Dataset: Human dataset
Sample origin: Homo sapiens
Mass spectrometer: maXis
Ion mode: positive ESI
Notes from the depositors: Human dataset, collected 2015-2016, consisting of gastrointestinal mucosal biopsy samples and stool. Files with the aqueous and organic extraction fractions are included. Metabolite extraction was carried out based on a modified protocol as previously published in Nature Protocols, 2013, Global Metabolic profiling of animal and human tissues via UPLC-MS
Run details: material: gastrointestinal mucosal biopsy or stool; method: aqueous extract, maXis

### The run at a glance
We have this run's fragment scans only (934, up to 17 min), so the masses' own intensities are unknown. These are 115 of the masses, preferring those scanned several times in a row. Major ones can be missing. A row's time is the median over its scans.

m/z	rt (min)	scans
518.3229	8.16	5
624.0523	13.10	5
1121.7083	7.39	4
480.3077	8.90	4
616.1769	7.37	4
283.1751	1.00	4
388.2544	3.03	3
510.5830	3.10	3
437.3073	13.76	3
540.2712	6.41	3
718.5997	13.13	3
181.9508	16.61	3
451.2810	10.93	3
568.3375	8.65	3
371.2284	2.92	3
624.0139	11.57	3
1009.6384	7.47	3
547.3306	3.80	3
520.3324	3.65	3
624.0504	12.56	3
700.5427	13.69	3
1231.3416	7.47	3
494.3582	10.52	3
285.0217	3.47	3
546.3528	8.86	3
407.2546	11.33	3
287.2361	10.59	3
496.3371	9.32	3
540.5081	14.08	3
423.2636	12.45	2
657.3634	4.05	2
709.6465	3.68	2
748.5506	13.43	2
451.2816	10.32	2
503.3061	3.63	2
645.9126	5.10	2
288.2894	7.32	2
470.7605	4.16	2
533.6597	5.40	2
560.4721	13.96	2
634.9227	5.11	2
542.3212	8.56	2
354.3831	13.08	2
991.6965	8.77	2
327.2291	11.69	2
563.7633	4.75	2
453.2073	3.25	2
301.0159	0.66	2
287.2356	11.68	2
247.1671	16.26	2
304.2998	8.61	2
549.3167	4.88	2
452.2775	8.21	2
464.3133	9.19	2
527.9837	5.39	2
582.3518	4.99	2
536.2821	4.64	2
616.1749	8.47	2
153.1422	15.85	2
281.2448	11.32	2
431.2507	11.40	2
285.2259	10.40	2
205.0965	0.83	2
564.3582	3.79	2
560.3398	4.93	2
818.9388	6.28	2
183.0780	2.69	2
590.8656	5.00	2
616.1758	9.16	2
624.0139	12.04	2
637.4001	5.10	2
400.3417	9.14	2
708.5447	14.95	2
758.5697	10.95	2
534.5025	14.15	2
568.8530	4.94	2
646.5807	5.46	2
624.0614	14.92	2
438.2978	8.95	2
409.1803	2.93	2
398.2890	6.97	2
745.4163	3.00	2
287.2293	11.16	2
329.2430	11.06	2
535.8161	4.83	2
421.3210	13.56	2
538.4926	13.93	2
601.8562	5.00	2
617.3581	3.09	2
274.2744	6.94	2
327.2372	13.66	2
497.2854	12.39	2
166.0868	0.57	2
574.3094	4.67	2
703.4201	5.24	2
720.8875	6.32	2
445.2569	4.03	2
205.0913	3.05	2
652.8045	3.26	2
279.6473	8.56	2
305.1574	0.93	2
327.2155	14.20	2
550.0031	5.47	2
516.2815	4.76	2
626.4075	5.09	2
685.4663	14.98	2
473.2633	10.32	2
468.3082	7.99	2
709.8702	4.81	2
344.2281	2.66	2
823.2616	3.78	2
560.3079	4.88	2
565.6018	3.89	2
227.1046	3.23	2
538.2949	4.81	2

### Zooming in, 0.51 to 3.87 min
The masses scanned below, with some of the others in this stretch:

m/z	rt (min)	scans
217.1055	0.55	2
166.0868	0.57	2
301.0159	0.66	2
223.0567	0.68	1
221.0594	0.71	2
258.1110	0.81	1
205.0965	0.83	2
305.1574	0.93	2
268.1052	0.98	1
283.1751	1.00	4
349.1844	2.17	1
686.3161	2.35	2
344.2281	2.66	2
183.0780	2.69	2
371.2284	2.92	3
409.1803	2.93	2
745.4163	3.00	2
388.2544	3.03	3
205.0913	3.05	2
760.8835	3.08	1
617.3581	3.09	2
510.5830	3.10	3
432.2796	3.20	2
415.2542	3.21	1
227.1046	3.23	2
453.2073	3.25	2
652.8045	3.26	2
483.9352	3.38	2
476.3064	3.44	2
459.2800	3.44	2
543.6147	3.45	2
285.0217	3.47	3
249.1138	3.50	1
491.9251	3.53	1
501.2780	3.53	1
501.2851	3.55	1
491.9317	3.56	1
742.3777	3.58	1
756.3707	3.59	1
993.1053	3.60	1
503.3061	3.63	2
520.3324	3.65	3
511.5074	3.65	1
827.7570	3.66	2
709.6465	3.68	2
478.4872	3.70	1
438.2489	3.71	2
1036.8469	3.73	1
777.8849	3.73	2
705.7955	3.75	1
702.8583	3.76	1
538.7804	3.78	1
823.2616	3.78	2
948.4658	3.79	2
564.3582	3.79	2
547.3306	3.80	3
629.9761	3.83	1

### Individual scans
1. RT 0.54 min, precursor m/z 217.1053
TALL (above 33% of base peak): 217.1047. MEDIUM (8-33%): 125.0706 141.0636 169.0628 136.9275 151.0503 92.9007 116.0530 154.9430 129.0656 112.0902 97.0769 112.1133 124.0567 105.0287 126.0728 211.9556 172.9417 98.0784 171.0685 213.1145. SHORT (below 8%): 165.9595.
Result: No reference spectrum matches. No confident formula. Small ions: 97.0769 C5H9N2+.

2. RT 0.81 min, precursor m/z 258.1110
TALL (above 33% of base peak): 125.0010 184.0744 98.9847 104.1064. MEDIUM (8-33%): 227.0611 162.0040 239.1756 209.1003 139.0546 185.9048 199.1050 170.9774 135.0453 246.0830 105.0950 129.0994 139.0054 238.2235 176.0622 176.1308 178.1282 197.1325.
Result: Ion formula probably C8H21NO6P+. Some main peaks are unassigned, so the spectrum may be mixed.

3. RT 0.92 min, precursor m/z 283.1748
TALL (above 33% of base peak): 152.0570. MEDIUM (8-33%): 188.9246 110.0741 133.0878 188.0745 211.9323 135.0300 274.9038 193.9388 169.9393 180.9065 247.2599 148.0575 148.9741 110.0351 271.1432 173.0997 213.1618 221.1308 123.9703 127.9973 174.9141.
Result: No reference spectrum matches. No confident formula.

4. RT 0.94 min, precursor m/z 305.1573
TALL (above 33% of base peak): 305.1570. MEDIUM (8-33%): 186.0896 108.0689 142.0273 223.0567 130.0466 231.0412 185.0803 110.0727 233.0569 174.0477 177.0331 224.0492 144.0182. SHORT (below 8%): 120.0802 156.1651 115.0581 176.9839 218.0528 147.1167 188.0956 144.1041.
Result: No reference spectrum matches. No confident formula. Small ions: 147.1167 C11H15+, 120.0802 C8H10N+.

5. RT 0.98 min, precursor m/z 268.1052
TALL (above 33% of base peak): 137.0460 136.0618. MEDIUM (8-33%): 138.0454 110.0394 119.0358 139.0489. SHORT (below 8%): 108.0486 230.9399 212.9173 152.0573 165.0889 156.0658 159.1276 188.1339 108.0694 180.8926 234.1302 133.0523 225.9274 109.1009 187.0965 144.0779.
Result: Ion formula probably C10H14N5O4+. Confidence 0.66.
Peak assignments: 119.0358 C5H3N4+; 136.0618 C5H6N5+; 137.0460 C5H5N4O+; 156.0658 C7H10NO3+

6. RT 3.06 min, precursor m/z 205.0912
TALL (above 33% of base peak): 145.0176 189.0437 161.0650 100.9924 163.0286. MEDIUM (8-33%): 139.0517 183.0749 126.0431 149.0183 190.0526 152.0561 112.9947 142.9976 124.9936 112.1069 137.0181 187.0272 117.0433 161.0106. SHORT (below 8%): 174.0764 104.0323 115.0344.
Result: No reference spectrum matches. No confident formula.

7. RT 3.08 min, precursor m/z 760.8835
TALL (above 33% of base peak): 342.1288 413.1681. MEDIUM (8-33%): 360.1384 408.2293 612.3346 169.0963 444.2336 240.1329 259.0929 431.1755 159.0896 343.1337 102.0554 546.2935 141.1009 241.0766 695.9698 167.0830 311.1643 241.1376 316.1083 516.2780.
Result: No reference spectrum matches. No confident formula. Small ions: 102.0554 C4H8NO2+.

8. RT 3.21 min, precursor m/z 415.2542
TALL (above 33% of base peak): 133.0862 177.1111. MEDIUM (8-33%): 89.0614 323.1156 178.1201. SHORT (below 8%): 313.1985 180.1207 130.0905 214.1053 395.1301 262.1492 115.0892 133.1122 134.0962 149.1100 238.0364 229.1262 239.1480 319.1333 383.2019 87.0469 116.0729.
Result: Likely Nonaethylene glycol, OCCOCCOCCOCCOCCOCCOCCOCCOCCO (C18H38O10, [M+H]+). Confidence 0.81. Class: Organooxygen compounds.
Chance of each structure for C18H38O10 [M+H]+: Nonaethylene glycol, OCCOCCOCCOCCOCCOCCOCCOCCOCCO 0.81; COCOCOCCCOCOCCCOCOCCCOCCOCCO 0.05; OCCOCCOCCOCC(COCCO)COCCOCCOCCO 0.05; none of these 0.09
Peak assignments: 133.0862 C6H13O3+ (*CCOCCOCCO); 177.1111 C8H17O4+ (*CCOCCOCCOCCO); 239.1480 C10H23O6+ (*OCCOCCOCCOCCOCCO); 313.1985 C17H29O5+

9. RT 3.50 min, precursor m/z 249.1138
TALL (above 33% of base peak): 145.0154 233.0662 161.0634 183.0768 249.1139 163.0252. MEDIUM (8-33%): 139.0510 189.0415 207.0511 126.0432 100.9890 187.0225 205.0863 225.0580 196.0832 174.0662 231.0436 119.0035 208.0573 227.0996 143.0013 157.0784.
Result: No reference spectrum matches. No confident formula.

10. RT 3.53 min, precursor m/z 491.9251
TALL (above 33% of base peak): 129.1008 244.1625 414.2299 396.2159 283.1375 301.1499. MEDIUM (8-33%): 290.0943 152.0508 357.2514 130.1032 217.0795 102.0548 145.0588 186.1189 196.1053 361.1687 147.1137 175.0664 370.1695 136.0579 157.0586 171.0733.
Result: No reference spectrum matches. No confident formula. Small ions: 102.0548 C4H8NO2+.

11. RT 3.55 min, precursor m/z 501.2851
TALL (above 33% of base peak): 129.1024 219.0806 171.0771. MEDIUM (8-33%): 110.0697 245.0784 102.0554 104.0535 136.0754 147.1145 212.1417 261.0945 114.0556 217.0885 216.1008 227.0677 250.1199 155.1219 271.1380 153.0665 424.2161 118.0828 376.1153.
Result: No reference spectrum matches. No confident formula. Small ions: 114.0556 C5H8NO2+, 102.0554 C4H8NO2+.

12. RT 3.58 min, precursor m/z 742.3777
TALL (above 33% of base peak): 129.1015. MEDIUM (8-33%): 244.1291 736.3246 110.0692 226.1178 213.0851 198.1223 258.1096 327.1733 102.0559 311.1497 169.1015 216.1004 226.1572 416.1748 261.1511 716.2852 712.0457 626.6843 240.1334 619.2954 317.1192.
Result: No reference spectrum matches. No confident formula. Small ions: 169.1015 C13H13+, 102.0559 C4H8NO2+.

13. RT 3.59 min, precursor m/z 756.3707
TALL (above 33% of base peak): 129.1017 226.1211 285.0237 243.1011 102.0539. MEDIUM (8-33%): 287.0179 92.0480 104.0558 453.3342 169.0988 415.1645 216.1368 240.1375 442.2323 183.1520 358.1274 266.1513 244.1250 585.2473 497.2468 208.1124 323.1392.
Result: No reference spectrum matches. No confident formula. Small ions: 102.0539 C4H8NO2+.

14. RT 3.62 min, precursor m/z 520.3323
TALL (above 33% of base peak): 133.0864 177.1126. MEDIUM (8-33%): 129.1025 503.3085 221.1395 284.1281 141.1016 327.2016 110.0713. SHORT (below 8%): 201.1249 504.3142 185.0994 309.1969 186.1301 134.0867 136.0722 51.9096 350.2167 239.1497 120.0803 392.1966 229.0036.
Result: Likely undecaethylene glycol, OCCOCCOCCOCCOCCOCCOCCOCCOCCOCCOCCO (C22H46O12, [M+NH4]+). Confidence 0.85. Class: Organooxygen compounds.
Chance of each structure for C22H46O12 [M+NH4]+: undecaethylene glycol, OCCOCCOCCOCCOCCOCCOCCOCCOCCOCCOCCO 0.85; none of these 0.15
Peak assignments: 133.0864 C6H13O3+ (*CCOCCOCCO); 177.1126 C8H17O4+ (*CCOCCOCCOCCO); 221.1395 C10H21O5+ (*CCOCCOCCOCCOCCO); 239.1497 C10H23O6+ (*OCCOCCOCCOCCOCCO); 327.2016 C14H31O8+ (*OCCOCCOCCOCCOCCOCCOCCO); 503.3085 C22H47O12+ (loss of NH3)

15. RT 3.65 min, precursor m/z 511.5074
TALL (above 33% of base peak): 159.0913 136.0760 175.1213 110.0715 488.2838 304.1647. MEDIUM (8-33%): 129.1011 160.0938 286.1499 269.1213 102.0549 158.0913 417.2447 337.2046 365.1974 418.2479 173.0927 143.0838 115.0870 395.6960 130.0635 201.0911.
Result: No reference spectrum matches. No confident formula. Small ions: 115.0870 C5H11N2O+, 102.0549 C4H8NO2+.

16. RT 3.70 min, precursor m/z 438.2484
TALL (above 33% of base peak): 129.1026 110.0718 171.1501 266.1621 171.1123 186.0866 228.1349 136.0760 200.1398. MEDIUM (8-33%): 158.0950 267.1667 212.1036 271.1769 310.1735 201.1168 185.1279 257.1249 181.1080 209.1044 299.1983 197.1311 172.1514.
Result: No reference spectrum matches. Formula candidates: C24H32N5O3+, score 0.15. Small ions: 171.1501 C9H19N2O+.

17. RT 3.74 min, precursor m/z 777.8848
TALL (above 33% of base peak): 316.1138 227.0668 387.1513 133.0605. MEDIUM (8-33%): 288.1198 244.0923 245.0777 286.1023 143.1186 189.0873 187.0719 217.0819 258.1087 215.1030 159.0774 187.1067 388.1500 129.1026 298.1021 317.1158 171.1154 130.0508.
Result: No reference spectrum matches. No confident formula. Small ions: 143.1186 C7H15N2O+.

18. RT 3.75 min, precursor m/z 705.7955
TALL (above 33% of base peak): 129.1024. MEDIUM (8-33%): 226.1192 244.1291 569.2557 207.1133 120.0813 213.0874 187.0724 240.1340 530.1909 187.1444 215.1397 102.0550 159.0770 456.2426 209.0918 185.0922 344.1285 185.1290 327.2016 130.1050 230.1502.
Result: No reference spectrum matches. No confident formula. Small ions: 120.0813 C8H10N+, 102.0550 C4H8NO2+.

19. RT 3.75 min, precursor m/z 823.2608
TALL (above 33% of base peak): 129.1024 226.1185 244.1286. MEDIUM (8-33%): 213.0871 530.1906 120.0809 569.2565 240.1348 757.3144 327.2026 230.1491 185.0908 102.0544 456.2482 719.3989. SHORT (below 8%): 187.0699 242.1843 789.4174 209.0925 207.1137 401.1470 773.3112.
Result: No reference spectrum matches. No confident formula. Small ions: 120.0809 C8H10N+, 102.0544 C4H8NO2+.

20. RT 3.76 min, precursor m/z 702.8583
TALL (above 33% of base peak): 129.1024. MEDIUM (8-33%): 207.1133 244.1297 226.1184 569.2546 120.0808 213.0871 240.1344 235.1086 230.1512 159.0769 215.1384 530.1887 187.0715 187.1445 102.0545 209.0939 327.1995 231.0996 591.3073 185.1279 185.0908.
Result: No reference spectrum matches. No confident formula. Small ions: 120.0808 C8H10N+, 102.0545 C4H8NO2+.

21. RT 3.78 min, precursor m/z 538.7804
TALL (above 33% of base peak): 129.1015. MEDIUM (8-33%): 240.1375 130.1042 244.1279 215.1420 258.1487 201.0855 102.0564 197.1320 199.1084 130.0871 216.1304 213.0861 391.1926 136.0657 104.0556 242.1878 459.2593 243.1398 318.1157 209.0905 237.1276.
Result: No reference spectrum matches. No confident formula. Small ions: 130.0871 C6H12NO2+.

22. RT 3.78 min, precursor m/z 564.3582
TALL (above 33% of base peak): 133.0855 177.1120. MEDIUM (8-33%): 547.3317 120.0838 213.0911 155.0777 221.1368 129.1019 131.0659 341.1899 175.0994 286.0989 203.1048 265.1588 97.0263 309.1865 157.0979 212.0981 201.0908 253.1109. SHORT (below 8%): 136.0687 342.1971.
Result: Likely dodecaethylene glycol, OCCOCCOCCOCCOCCOCCOCCOCCOCCOCCOCCOCCO (C24H50O13, [M+NH4]+). Confidence 0.85. Class: Organooxygen compounds.
Chance of each structure for C24H50O13 [M+NH4]+: dodecaethylene glycol, OCCOCCOCCOCCOCCOCCOCCOCCOCCOCCOCCOCCO 0.85; none of these 0.15
Peak assignments: 133.0855 C6H13O3+ (*CCOCCOCCO); 177.1120 C8H17O4+ (*CCOCCOCCOCCO); 201.0908 C13H13O2+; 203.1048 C13H15O2+; 213.0911 C14H13O2+; 221.1368 C10H21O5+ (*CCOCCOCCOCCOCCO); 265.1588 C19H21O+; 309.1865 C21H25O2+; 547.3317 C24H51O13+ (loss of NH3)

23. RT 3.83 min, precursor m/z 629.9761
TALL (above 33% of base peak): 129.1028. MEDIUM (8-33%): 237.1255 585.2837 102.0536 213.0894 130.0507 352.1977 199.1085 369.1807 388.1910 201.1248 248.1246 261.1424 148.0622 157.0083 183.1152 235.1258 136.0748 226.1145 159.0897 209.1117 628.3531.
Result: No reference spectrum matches. No confident formula. Small ions: 102.0536 C4H8NO2+.

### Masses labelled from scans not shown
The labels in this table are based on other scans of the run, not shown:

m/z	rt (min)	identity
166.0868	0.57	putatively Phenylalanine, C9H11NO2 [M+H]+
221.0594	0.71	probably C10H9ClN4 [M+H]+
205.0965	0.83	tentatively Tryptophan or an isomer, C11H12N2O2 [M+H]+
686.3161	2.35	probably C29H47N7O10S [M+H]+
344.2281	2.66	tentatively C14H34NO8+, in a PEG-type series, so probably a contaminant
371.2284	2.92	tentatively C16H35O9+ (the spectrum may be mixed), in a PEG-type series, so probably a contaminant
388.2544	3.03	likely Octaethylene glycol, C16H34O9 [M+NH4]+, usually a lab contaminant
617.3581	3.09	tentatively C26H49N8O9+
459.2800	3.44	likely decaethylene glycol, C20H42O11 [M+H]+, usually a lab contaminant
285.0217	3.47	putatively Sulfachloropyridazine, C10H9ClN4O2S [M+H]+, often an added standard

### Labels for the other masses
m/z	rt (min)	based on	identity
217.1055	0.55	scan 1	unlabelled
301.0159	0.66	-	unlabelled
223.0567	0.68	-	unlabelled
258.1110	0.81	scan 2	tentatively C8H21NO6P+ (the spectrum may be mixed)
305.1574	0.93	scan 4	unlabelled
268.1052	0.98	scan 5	tentatively C10H14N5O4+
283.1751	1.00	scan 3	unlabelled
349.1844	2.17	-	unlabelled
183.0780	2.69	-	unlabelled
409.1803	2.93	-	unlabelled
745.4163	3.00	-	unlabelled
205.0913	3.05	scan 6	unlabelled
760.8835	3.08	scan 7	unlabelled
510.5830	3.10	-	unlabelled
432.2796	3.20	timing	probably [M+NH4]+ of the molecule that gives 415.2542 (likely Nonaethylene glycol), usually a lab contaminant
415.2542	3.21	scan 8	likely Nonaethylene glycol, C18H38O10 [M+H]+, usually a lab contaminant
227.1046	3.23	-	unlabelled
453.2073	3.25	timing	probably [M+K]+ of the molecule that gives 415.2542 (likely Nonaethylene glycol), usually a lab contaminant
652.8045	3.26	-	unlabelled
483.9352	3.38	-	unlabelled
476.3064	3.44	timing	probably [M+NH4]+ of the molecule that gives 459.2800 (likely decaethylene glycol), usually a lab contaminant
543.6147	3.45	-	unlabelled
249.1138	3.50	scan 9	unlabelled
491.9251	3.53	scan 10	unlabelled
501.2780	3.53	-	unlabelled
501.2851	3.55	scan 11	unlabelled
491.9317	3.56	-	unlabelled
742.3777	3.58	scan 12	unlabelled
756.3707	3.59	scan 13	unlabelled
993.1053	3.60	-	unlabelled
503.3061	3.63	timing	probably [M+H]+ of the molecule that gives 520.3324 (likely undecaethylene glycol), usually a lab contaminant
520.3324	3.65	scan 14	likely undecaethylene glycol, C22H46O12 [M+NH4]+, usually a lab contaminant
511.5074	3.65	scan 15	unlabelled
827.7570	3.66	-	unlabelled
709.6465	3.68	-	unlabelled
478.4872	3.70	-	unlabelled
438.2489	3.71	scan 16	unlabelled
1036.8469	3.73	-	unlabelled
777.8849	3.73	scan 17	unlabelled
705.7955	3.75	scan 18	unlabelled
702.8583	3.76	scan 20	unlabelled
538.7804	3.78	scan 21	unlabelled
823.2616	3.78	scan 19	unlabelled
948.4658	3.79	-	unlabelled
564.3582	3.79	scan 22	likely dodecaethylene glycol, C24H50O13 [M+NH4]+, usually a lab contaminant
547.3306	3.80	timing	probably [M+H]+ of the molecule that gives 564.3582 (likely dodecaethylene glycol), usually a lab contaminant
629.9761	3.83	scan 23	unlabelled

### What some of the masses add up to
- At 3.21 min, 3 masses probably come from one molecule, likely Nonaethylene glycol (C18H38O10), usually a lab contaminant: 415.2542 [M+H]+, 432.2796 [M+NH4]+ and 453.2073 [M+K]+.
- At 3.44 min, 2 masses probably come from one molecule, likely decaethylene glycol (C20H42O11), usually a lab contaminant: 459.2800 [M+H]+ and 476.3064 [M+NH4]+.
- At 3.65 min, 2 masses probably come from one molecule, likely undecaethylene glycol (C22H46O12), usually a lab contaminant: 520.3324 [M+NH4]+ and 503.3061 [M+H]+.
- At 3.79 min, 2 masses probably come from one molecule, likely dodecaethylene glycol (C24H50O13), usually a lab contaminant: 564.3582 [M+NH4]+ and 547.3306 [M+H]+.